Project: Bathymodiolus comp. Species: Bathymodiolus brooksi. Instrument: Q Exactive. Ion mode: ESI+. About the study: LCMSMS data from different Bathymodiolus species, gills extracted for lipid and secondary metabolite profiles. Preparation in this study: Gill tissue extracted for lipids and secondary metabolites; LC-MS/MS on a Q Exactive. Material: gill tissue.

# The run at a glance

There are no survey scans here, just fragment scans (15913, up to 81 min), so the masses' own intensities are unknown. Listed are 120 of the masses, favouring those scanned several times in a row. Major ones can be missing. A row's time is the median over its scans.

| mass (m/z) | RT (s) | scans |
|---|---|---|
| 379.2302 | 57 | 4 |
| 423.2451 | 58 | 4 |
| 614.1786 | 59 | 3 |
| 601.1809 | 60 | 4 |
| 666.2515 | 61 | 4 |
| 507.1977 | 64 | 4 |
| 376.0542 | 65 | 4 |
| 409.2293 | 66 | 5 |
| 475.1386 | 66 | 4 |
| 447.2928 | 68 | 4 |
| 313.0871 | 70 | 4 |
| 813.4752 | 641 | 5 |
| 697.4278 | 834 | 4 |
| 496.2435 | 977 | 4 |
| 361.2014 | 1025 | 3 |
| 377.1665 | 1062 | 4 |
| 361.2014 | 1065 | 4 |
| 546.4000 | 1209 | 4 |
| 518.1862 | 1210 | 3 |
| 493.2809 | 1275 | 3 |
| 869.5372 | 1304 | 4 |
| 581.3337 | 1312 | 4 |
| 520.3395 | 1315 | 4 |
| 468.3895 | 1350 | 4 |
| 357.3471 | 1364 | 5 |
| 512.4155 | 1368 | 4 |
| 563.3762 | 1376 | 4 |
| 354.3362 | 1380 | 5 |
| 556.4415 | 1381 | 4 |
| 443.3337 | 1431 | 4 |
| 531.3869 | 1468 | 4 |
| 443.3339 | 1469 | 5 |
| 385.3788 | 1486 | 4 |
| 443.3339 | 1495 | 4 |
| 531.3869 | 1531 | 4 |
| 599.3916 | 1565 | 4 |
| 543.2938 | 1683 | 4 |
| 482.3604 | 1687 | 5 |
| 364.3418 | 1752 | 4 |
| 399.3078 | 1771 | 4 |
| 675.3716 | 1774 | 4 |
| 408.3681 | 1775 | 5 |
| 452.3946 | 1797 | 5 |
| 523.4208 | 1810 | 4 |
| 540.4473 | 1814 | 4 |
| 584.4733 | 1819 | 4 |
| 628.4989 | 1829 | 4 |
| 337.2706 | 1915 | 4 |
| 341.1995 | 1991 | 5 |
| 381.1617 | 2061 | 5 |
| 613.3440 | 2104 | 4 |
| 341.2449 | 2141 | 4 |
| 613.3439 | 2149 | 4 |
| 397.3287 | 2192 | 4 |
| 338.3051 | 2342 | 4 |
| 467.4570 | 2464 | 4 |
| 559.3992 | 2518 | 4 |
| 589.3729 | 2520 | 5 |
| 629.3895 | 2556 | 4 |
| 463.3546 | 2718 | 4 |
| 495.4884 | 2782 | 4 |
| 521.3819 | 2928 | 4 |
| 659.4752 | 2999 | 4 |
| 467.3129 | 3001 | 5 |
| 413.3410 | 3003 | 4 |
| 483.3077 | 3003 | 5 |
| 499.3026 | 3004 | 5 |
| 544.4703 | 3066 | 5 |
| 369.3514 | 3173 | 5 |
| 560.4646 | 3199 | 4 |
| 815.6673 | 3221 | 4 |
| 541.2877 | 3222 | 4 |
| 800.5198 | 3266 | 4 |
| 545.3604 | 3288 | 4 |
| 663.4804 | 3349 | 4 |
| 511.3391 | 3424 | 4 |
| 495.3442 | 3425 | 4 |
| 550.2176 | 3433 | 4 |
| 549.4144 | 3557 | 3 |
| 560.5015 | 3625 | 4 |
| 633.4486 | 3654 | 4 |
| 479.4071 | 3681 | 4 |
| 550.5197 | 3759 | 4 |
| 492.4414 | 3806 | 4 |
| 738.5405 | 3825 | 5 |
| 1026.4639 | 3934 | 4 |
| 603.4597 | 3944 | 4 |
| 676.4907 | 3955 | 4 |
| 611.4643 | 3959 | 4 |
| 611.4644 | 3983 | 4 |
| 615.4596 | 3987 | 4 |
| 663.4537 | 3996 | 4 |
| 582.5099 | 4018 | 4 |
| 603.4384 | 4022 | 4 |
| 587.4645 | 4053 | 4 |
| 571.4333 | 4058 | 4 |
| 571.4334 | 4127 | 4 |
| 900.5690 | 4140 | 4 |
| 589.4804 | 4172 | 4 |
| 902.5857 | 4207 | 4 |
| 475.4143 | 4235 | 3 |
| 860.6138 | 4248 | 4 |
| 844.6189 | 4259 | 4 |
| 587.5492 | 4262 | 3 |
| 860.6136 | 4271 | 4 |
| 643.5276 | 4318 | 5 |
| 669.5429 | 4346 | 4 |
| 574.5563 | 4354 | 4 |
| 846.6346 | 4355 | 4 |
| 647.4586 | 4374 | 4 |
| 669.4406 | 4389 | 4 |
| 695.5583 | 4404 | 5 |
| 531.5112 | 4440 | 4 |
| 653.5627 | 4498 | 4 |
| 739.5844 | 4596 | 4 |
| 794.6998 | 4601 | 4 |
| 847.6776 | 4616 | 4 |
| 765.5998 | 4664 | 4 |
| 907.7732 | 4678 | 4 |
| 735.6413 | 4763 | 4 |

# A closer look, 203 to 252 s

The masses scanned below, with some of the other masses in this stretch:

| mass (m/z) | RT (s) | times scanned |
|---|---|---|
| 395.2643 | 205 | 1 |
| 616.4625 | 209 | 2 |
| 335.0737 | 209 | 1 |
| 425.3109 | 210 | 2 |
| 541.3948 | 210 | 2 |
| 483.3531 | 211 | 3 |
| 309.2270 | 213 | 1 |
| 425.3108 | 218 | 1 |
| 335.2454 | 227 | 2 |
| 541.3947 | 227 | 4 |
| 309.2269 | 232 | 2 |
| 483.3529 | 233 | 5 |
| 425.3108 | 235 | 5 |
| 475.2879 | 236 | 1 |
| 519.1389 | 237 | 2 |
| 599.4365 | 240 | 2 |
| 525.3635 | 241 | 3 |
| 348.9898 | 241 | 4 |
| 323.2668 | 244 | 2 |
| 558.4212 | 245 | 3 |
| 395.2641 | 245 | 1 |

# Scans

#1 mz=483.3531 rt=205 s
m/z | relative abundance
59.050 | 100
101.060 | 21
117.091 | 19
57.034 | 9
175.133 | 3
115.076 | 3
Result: [M+H]+, C24H50O9, CC(O)COC(C)COC(C)COC(C)COC(C)COC(C)COC(C)COC(C)CO, PPG (8) [level 2].
Peak assignments:
m/z 57.034 C3H5O+
m/z 59.050 C3H7O+
m/z 115.076 C6H11O2+
m/z 117.091 C6H13O2+
m/z 175.133 C9H19O3+

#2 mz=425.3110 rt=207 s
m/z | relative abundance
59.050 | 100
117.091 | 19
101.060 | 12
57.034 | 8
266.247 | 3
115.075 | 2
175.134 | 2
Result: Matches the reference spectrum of PPG (7). Formula C21H44O8, ion [M+H]+, structure CC(O)COC(C)COC(C)COC(C)COC(C)COC(C)COC(C)CO. A positional isomer or stereoisomer could give the same spectrum. Class: Organic oxygen compounds > Organooxygen compounds.
Peak assignments:
m/z 57.034 C3H5O+
m/z 59.050 C3H7O+
m/z 115.075 C6H11O2+
m/z 117.091 C6H13O2+
m/z 175.134 C9H19O3+

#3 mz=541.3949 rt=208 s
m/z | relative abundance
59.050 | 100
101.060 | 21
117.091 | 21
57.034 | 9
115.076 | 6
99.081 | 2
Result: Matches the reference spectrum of PPG (9). Formula C27H56O10, ion [M+H]+, structure CC(O)COC(C)COC(C)COC(C)COC(C)COC(C)COC(C)COC(C)COC(C)CO. Isomers are not excluded. Compound class: Organic oxygen compounds > Organooxygen compounds.
Peak assignments:
m/z 57.034 C3H5O+
m/z 59.050 C3H7O+
m/z 99.081 C6H11O+
m/z 115.076 C6H11O2+
m/z 117.091 C6H13O2+

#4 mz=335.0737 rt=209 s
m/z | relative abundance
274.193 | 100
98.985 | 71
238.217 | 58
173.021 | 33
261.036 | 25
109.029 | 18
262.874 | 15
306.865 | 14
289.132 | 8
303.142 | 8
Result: C9H20O11P+; most likely C9H19O11P as [M+H]+. No structure assigned. Some main peaks are unassigned, so the spectrum may be mixed.

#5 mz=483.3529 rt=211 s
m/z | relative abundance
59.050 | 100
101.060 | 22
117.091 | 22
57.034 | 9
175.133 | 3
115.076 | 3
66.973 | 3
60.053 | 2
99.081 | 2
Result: [M+H]+, C24H50O9, CC(O)COC(C)COC(C)COC(C)COC(C)COC(C)COC(C)COC(C)CO, PPG (8) [level 2].
Peak assignments:
m/z 57.034 C3H5O+
m/z 59.050 C3H7O+
m/z 99.081 C6H11O+
m/z 115.076 C6H11O2+
m/z 117.091 C6H13O2+
m/z 175.133 C9H19O3+

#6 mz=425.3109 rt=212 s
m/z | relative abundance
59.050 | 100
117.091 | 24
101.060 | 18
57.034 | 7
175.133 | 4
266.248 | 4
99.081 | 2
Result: Neutral formula C21H44O8 ([M+H]+); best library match PPG (7), SMILES CC(O)COC(C)COC(C)COC(C)COC(C)COC(C)COC(C)CO.
Peak assignments:
m/z 57.034 C3H5O+
m/z 59.050 C3H7O+
m/z 99.081 C6H11O+
m/z 117.091 C6H13O2+
m/z 175.133 C9H19O3+

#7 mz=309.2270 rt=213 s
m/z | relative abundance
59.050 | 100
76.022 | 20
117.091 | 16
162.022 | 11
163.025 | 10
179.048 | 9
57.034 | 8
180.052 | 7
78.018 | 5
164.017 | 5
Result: C15H33O6+; most likely C15H32O6 as [M+H]+. No structure assigned. Likely class: Organooxygen compounds.
Peak assignments:
m/z 57.034 C3H5O+
m/z 59.050 C3H7O+
m/z 117.091 C6H13O2+

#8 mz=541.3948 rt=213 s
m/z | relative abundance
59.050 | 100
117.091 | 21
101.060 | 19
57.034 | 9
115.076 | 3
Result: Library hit: PPG (9); C27H56O10; [M+H]+; CC(O)COC(C)COC(C)COC(C)COC(C)COC(C)COC(C)COC(C)COC(C)CO.
Peak assignments:
m/z 57.034 C3H5O+
m/z 59.050 C3H7O+
m/z 115.076 C6H11O2+
m/z 117.091 C6H13O2+

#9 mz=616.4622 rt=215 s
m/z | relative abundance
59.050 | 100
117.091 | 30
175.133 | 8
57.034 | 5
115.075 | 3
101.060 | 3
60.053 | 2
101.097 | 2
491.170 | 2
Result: Tentatively PPG (10), CC(O)COC(C)COC(C)COC(C)COC(C)COC(C)COC(C)COC(C)COC(C)COC(C)CO (C30H62O11, [M+NH4]+). Likely class: Organooxygen compounds.
Candidates for C30H62O11 [M+NH4]+, with the chance of each:
PPG (10), CC(O)COC(C)COC(C)COC(C)COC(C)COC(C)COC(C)COC(C)COC(C)COC(C)CO 58%
CC(O)COC(C)COC(C)COC(C)COC(C)COCC(C)OCC(C)OCC(C)OCC(C)OCC(C)O 6%
something else 36%
Peak assignments:
m/z 57.034 C3H5O+
m/z 59.050 C3H7O+
m/z 117.091 C6H13O2+
m/z 175.133 C9H19O3+

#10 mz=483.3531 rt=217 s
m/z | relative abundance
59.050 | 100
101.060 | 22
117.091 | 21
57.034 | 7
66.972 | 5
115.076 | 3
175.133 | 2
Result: Putatively PPG (8) (C24H50O9, [M+H]+): CC(O)COC(C)COC(C)COC(C)COC(C)COC(C)COC(C)COC(C)CO. Compound class: Organooxygen compounds.
Peak assignments:
m/z 57.034 C3H5O+
m/z 59.050 C3H7O+
m/z 115.076 C6H11O2+
m/z 117.091 C6H13O2+
m/z 175.133 C9H19O3+

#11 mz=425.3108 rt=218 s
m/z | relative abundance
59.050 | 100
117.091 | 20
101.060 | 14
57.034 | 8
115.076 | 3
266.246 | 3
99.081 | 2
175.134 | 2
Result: PPG (7), C21H44O8, [M+H]+, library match (level 2). SMILES CC(O)COC(C)COC(C)COC(C)COC(C)COC(C)COC(C)CO A positional isomer or stereoisomer could give the same spectrum. (Organooxygen compounds).
Peak assignments:
m/z 57.034 C3H5O+
m/z 59.050 C3H7O+
m/z 99.081 C6H11O+
m/z 115.076 C6H11O2+
m/z 117.091 C6H13O2+
m/z 175.134 C9H19O3+

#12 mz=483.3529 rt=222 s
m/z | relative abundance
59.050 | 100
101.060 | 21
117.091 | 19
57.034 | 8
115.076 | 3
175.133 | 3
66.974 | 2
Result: Neutral formula C24H50O9 ([M+H]+); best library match PPG (8), SMILES CC(COC(C)COC(C)COC(C)COC(C)COC(C)COC(C)CO)OCC(C)O.
Peak assignments:
m/z 57.034 C3H5O+
m/z 59.050 C3H7O+
m/z 115.076 C6H11O2+
m/z 117.091 C6H13O2+
m/z 175.133 C9H19O3+

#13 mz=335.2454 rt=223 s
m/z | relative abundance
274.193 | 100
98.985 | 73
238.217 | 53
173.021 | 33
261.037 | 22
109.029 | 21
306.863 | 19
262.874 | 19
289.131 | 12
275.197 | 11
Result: By mass alone: 109.029 C6H5O2+.

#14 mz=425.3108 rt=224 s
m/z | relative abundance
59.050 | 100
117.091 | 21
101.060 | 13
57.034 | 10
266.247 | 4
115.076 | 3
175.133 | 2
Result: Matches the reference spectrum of PPG (7). Formula C21H44O8, ion [M+H]+, structure CC(O)COC(C)COC(C)COC(C)COC(C)COC(C)COC(C)CO.
Peak assignments:
m/z 57.034 C3H5O+
m/z 59.050 C3H7O+
m/z 115.076 C6H11O2+
m/z 117.091 C6H13O2+
m/z 175.133 C9H19O3+

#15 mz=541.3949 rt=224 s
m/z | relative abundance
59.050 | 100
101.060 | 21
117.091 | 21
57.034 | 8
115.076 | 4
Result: Level 2: PPG (9) | C27H56O10 | [M+H]+ | CC(O)COC(C)COC(C)COC(C)COC(C)COC(C)COC(C)COC(C)COC(C)CO. Class: Organic oxygen compounds / Organooxygen compounds.
Peak assignments:
m/z 57.034 C3H5O+
m/z 59.050 C3H7O+
m/z 115.076 C6H11O2+
m/z 117.091 C6H13O2+

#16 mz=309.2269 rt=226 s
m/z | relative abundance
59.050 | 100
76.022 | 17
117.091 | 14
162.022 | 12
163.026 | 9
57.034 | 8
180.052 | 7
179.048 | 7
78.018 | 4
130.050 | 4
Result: C15H33O6+; most likely C15H32O6 as [M+H]+. No structure assigned. Likely class: Organooxygen compounds.
Peak assignments:
m/z 57.034 C3H5O+
m/z 59.050 C3H7O+
m/z 117.091 C6H13O2+

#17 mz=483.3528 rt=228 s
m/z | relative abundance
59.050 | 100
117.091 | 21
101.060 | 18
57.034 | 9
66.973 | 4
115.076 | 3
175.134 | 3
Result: Neutral formula C24H50O9 ([M+H]+); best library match PPG (8), SMILES CC(O)COC(C)COC(C)COC(C)COC(C)COC(C)COC(C)COC(C)CO. No standard was run, so an isomer is possible.
Peak assignments:
m/z 57.034 C3H5O+
m/z 59.050 C3H7O+
m/z 115.076 C6H11O2+
m/z 117.091 C6H13O2+
m/z 175.134 C9H19O3+

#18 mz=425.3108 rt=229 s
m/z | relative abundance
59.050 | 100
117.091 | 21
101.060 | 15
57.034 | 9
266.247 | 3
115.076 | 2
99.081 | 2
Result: Level 2: PPG (7) | C21H44O8 | [M+H]+ | CC(O)COC(C)COC(C)COC(C)COC(C)COC(C)COC(C)CO.
Peak assignments:
m/z 57.034 C3H5O+
m/z 59.050 C3H7O+
m/z 99.081 C6H11O+
m/z 115.076 C6H11O2+
m/z 117.091 C6H13O2+

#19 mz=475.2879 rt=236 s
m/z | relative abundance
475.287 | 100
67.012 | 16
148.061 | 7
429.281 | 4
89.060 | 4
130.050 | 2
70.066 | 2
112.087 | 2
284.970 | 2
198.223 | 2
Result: By mass alone: 130.050 C5H8NO3+, 112.087 C5H10N3+, 89.060 C4H9O2+, 70.066 C4H8N+. Often a marker: 89.060 (polyethylene glycol unit); isomers are possible.

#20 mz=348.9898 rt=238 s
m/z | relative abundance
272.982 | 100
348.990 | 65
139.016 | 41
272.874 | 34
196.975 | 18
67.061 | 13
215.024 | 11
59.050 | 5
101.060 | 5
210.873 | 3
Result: Likely Tris(1-chloro-2-propyl)phosphate, CC(CCl)OP(=O)(OC(C)CCl)OC(C)CCl or a close isomer (C9H18Cl3O4P, [M+Na]+). Likely class: Organic phosphoric acids and derivatives.
Candidates for C9H18Cl3O4P [M+Na]+, with the chance of each:
Tris(1-chloro-2-propyl)phosphate, CC(CCl)OP(=O)(OC(C)CCl)OC(C)CCl 46%
Tris(3-chloropropyl) phosphate, O=P(OCCCCl)(OCCCCl)OCCCCl 9%
Tris(2-chloropropyl) phosphate, CC(Cl)COP(=O)(OCC(C)Cl)OCC(C)Cl 6%
bis(1-chloropropan-2-yl) 2-chloropropyl phosphate, CC(Cl)COP(=O)(OC(C)CCl)OC(C)CCl 5%
something else 34%
Peak assignments:
m/z 59.050 C3H7O+
m/z 272.982 C6H13Cl2NaO4P+
m/z 348.990 C9H18Cl3NaO4P+ (precursor)

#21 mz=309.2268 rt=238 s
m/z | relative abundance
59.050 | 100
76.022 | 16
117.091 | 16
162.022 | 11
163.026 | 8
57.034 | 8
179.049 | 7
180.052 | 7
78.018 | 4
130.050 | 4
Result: C15H33O6+; most likely C15H32O6 as [M+H]+. No structure assigned.
Peak assignments:
m/z 57.034 C3H5O+
m/z 59.050 C3H7O+
m/z 117.091 C6H13O2+

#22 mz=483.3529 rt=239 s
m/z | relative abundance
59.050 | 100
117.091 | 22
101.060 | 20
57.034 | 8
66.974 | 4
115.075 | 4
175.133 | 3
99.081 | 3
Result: PPG (8), C24H50O9, [M+H]+, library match (level 2). SMILES CC(O)COC(C)COC(C)COC(C)COC(C)COC(C)COC(C)COC(C)CO.
Peak assignments:
m/z 57.034 C3H5O+
m/z 59.050 C3H7O+
m/z 99.081 C6H11O+
m/z 115.075 C6H11O2+
m/z 117.091 C6H13O2+
m/z 175.133 C9H19O3+

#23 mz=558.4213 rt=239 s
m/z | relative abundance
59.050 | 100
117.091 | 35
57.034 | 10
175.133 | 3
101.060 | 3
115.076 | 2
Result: PPG (9), CC(O)COC(C)COC(C)COC(C)COC(C)COC(C)COC(C)COC(C)COC(C)CO or a close isomer (C27H56O10, [M+NH4]+). Likely class: Organooxygen compounds.
Candidates for C27H56O10 [M+NH4]+, with the chance of each:
PPG (9), CC(O)COC(C)COC(C)COC(C)COC(C)COC(C)COC(C)COC(C)COC(C)CO 49%
something else 51%
Peak assignments:
m/z 57.034 C3H5O+
m/z 59.050 C3H7O+
m/z 117.091 C6H13O2+

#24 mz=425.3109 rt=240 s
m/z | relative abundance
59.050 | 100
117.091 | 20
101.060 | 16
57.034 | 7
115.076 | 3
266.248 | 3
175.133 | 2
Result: Neutral formula C21H44O8 ([M+H]+); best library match PPG (7), SMILES CC(O)COC(C)COC(C)COC(C)COC(C)COC(C)COC(C)CO. Regioisomers cannot be ruled out by MS2. Class: Organic oxygen compounds / Organooxygen compounds.
Peak assignments:
m/z 57.034 C3H5O+
m/z 59.050 C3H7O+
m/z 115.076 C6H11O2+
m/z 117.091 C6H13O2+
m/z 175.133 C9H19O3+

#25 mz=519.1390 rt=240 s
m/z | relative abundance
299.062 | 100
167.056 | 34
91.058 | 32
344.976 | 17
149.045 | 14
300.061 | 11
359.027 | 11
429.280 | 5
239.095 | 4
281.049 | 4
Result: Likely siloxane background ion.

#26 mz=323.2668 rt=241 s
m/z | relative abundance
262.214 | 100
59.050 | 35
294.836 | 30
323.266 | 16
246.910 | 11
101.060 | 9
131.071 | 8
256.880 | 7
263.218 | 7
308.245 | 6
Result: By mass alone: 101.060 C5H9O2+.

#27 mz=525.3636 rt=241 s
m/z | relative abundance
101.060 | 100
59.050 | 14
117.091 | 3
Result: Tentative composition C26H53O10+.
Peak assignments:
m/z 59.050 C3H7O+
m/z 101.060 C5H9O2+

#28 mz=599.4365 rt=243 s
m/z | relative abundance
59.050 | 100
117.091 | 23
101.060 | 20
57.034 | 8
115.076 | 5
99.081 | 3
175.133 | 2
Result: Tentatively CC(O)COC(C)COC(C)COC(C)COC(C)COCC(C)OCC(C)OCC(C)OCC(C)OCC(C)O or a related isomer (C30H62O11, [M+H]+). Likely class: Organooxygen compounds.
Peak assignments:
m/z 57.034 C3H5O+
m/z 59.050 C3H7O+
m/z 101.060 C5H9O2+
m/z 115.076 C6H11O2+
m/z 117.091 C6H13O2+

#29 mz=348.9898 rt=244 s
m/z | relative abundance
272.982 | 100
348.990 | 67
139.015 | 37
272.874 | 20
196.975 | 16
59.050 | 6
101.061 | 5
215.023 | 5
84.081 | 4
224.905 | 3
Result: Likely Tris(1-chloro-2-propyl)phosphate, CC(CCl)OP(=O)(OC(C)CCl)OC(C)CCl or a close isomer (C9H18Cl3O4P, [M+Na]+). Likely class: Organic phosphoric acids and derivatives.
Candidates for C9H18Cl3O4P [M+Na]+, with the chance of each:
Tris(1-chloro-2-propyl)phosphate, CC(CCl)OP(=O)(OC(C)CCl)OC(C)CCl 50%
Tris(3-chloropropyl) phosphate, O=P(OCCCCl)(OCCCCl)OCCCCl 7%
Tris(2-chloropropyl) phosphate, CC(Cl)COP(=O)(OCC(C)Cl)OCC(C)Cl 6%
bis(1-chloropropan-2-yl) 2-chloropropyl phosphate, CC(Cl)COP(=O)(OC(C)CCl)OC(C)CCl 6%
something else 31%
Peak assignments:
m/z 59.050 C3H7O+
m/z 215.023 C6H13ClO4P+
m/z 272.982 C6H13Cl2NaO4P+
m/z 348.990 C9H18Cl3NaO4P+ (precursor)

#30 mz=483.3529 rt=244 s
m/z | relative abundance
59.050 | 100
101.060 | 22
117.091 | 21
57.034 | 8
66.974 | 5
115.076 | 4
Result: Neutral formula C24H50O9 ([M+H]+); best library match PPG (8), SMILES CC(O)COC(C)COC(C)COC(C)COC(C)COC(C)COC(C)COC(C)CO. No standard was run, so an isomer is possible. (Organic oxygen compounds / Organooxygen compounds).
Peak assignments:
m/z 57.034 C3H5O+
m/z 59.050 C3H7O+
m/z 115.076 C6H11O2+
m/z 117.091 C6H13O2+

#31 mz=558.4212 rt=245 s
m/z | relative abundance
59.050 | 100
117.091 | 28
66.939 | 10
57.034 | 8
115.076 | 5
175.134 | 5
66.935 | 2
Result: PPG (9), CC(O)COC(C)COC(C)COC(C)COC(C)COC(C)COC(C)COC(C)COC(C)CO or a close isomer (C27H56O10, [M+NH4]+).
Candidates for C27H56O10 [M+NH4]+, with the chance of each:
PPG (9), CC(O)COC(C)COC(C)COC(C)COC(C)COC(C)COC(C)COC(C)COC(C)CO 48%
something else 52%
Peak assignments:
m/z 57.034 C3H5O+
m/z 59.050 C3H7O+
m/z 115.076 C6H11O2+
m/z 117.091 C6H13O2+
m/z 175.134 C9H19O3+

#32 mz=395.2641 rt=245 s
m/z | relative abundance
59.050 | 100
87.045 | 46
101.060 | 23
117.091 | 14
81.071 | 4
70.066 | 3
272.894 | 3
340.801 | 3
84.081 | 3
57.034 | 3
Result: C19H39O8+; most likely C19H38O8 as [M+H]+. No structure assigned.
Peak assignments:
m/z 59.050 C3H7O+
m/z 87.045 C4H7O2+
m/z 101.060 C5H9O2+
m/z 117.091 C6H13O2+

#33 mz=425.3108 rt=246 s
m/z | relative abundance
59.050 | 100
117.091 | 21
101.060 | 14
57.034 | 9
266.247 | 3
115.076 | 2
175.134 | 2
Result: PPG (7), C21H44O8, [M+H]+, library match (level 2). SMILES CC(O)COC(C)COC(C)COC(C)COC(C)COC(C)COC(C)CO.
Peak assignments:
m/z 57.034 C3H5O+
m/z 59.050 C3H7O+
m/z 115.076 C6H11O2+
m/z 117.091 C6H13O2+
m/z 175.134 C9H19O3+

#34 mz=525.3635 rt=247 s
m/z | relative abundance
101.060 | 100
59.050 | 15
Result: Tentative composition C26H53O10+.
Peak assignments:
m/z 59.050 C3H7O+
m/z 101.060 C5H9O2+

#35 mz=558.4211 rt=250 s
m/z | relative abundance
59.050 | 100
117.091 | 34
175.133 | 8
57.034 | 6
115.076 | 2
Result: PPG (9), CC(O)COC(C)COC(C)COC(C)COC(C)COC(C)COC(C)COC(C)COC(C)CO or a close isomer (C27H56O10, [M+NH4]+). Likely class: Organooxygen compounds.
Candidates for C27H56O10 [M+NH4]+, with the chance of each:
PPG (9), CC(O)COC(C)COC(C)COC(C)COC(C)COC(C)COC(C)COC(C)COC(C)CO 49%
something else 51%
Peak assignments:
m/z 57.034 C3H5O+
m/z 59.050 C3H7O+
m/z 117.091 C6H13O2+
m/z 175.133 C9H19O3+

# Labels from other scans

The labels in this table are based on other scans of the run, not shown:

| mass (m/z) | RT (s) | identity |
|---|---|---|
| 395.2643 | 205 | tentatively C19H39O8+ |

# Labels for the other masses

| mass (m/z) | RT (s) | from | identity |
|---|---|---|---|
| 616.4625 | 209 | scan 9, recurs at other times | tentatively PPG (10), C30H62O11 [M+NH4]+, usually a lab contaminant (perhaps background, or a peak's tail) |
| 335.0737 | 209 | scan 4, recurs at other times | probably C9H19O11P [M+H]+ (the spectrum may be mixed) (perhaps background, or a peak's tail) |
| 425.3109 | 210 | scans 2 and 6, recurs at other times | putatively PPG (7), C21H44O8 [M+H]+, usually a lab contaminant (perhaps background, or a peak's tail) |
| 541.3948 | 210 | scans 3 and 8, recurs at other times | putatively PPG (9), C27H56O10 [M+H]+, usually a lab contaminant (perhaps background, or a peak's tail) |
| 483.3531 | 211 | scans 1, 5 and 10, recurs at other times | putatively PPG (8), C24H50O9 [M+H]+, usually a lab contaminant (perhaps background, or a peak's tail) |
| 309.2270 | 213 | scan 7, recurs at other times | probably C15H32O6 [M+H]+ (perhaps background, or a peak's tail) |
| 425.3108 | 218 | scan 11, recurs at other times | putatively PPG (7), C21H44O8 [M+H]+, usually a lab contaminant (perhaps background, or a peak's tail) |
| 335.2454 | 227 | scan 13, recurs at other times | unassigned (perhaps background, or a peak's tail) |
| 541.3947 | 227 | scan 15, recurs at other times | putatively PPG (9), C27H56O10 [M+H]+, usually a lab contaminant (perhaps background, or a peak's tail) |
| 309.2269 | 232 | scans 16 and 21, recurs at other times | probably C15H32O6 [M+H]+ (perhaps background, or a peak's tail) |
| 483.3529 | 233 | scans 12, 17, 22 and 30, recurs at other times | putatively PPG (8), C24H50O9 [M+H]+, usually a lab contaminant (perhaps background, or a peak's tail) |
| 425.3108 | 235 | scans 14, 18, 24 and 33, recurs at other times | putatively PPG (7), C21H44O8 [M+H]+, usually a lab contaminant (perhaps background, or a peak's tail) |
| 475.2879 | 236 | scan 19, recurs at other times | unassigned (perhaps background, or a peak's tail) |
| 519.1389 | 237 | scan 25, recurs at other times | probably a siloxane background ion (perhaps background, or a peak's tail) |
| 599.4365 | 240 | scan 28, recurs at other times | tentatively CC(O)COC(C)COC(C)COC(C)COC(C)COCC(C)OCC(C)OCC(C)OCC(C)OCC(C)O or an isomer, C30H62O11 [M+H]+, usually a lab contaminant (perhaps background, or a peak's tail) |
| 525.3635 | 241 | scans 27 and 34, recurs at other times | tentatively C26H53O10+ (perhaps background, or a peak's tail) |
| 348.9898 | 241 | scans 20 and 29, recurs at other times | likely Tris(1-chloro-2-propyl)phosphate or an isomer, C9H18Cl3O4P [M+Na]+, usually a lab contaminant (perhaps background, or a peak's tail) |
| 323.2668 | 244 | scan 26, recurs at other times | unassigned (perhaps background, or a peak's tail) |
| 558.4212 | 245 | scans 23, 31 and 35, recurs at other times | PPG (9) or an isomer, C27H56O10 [M+NH4]+, usually a lab contaminant (perhaps background, or a peak's tail) |
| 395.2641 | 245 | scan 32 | probably C19H38O8 [M+H]+ |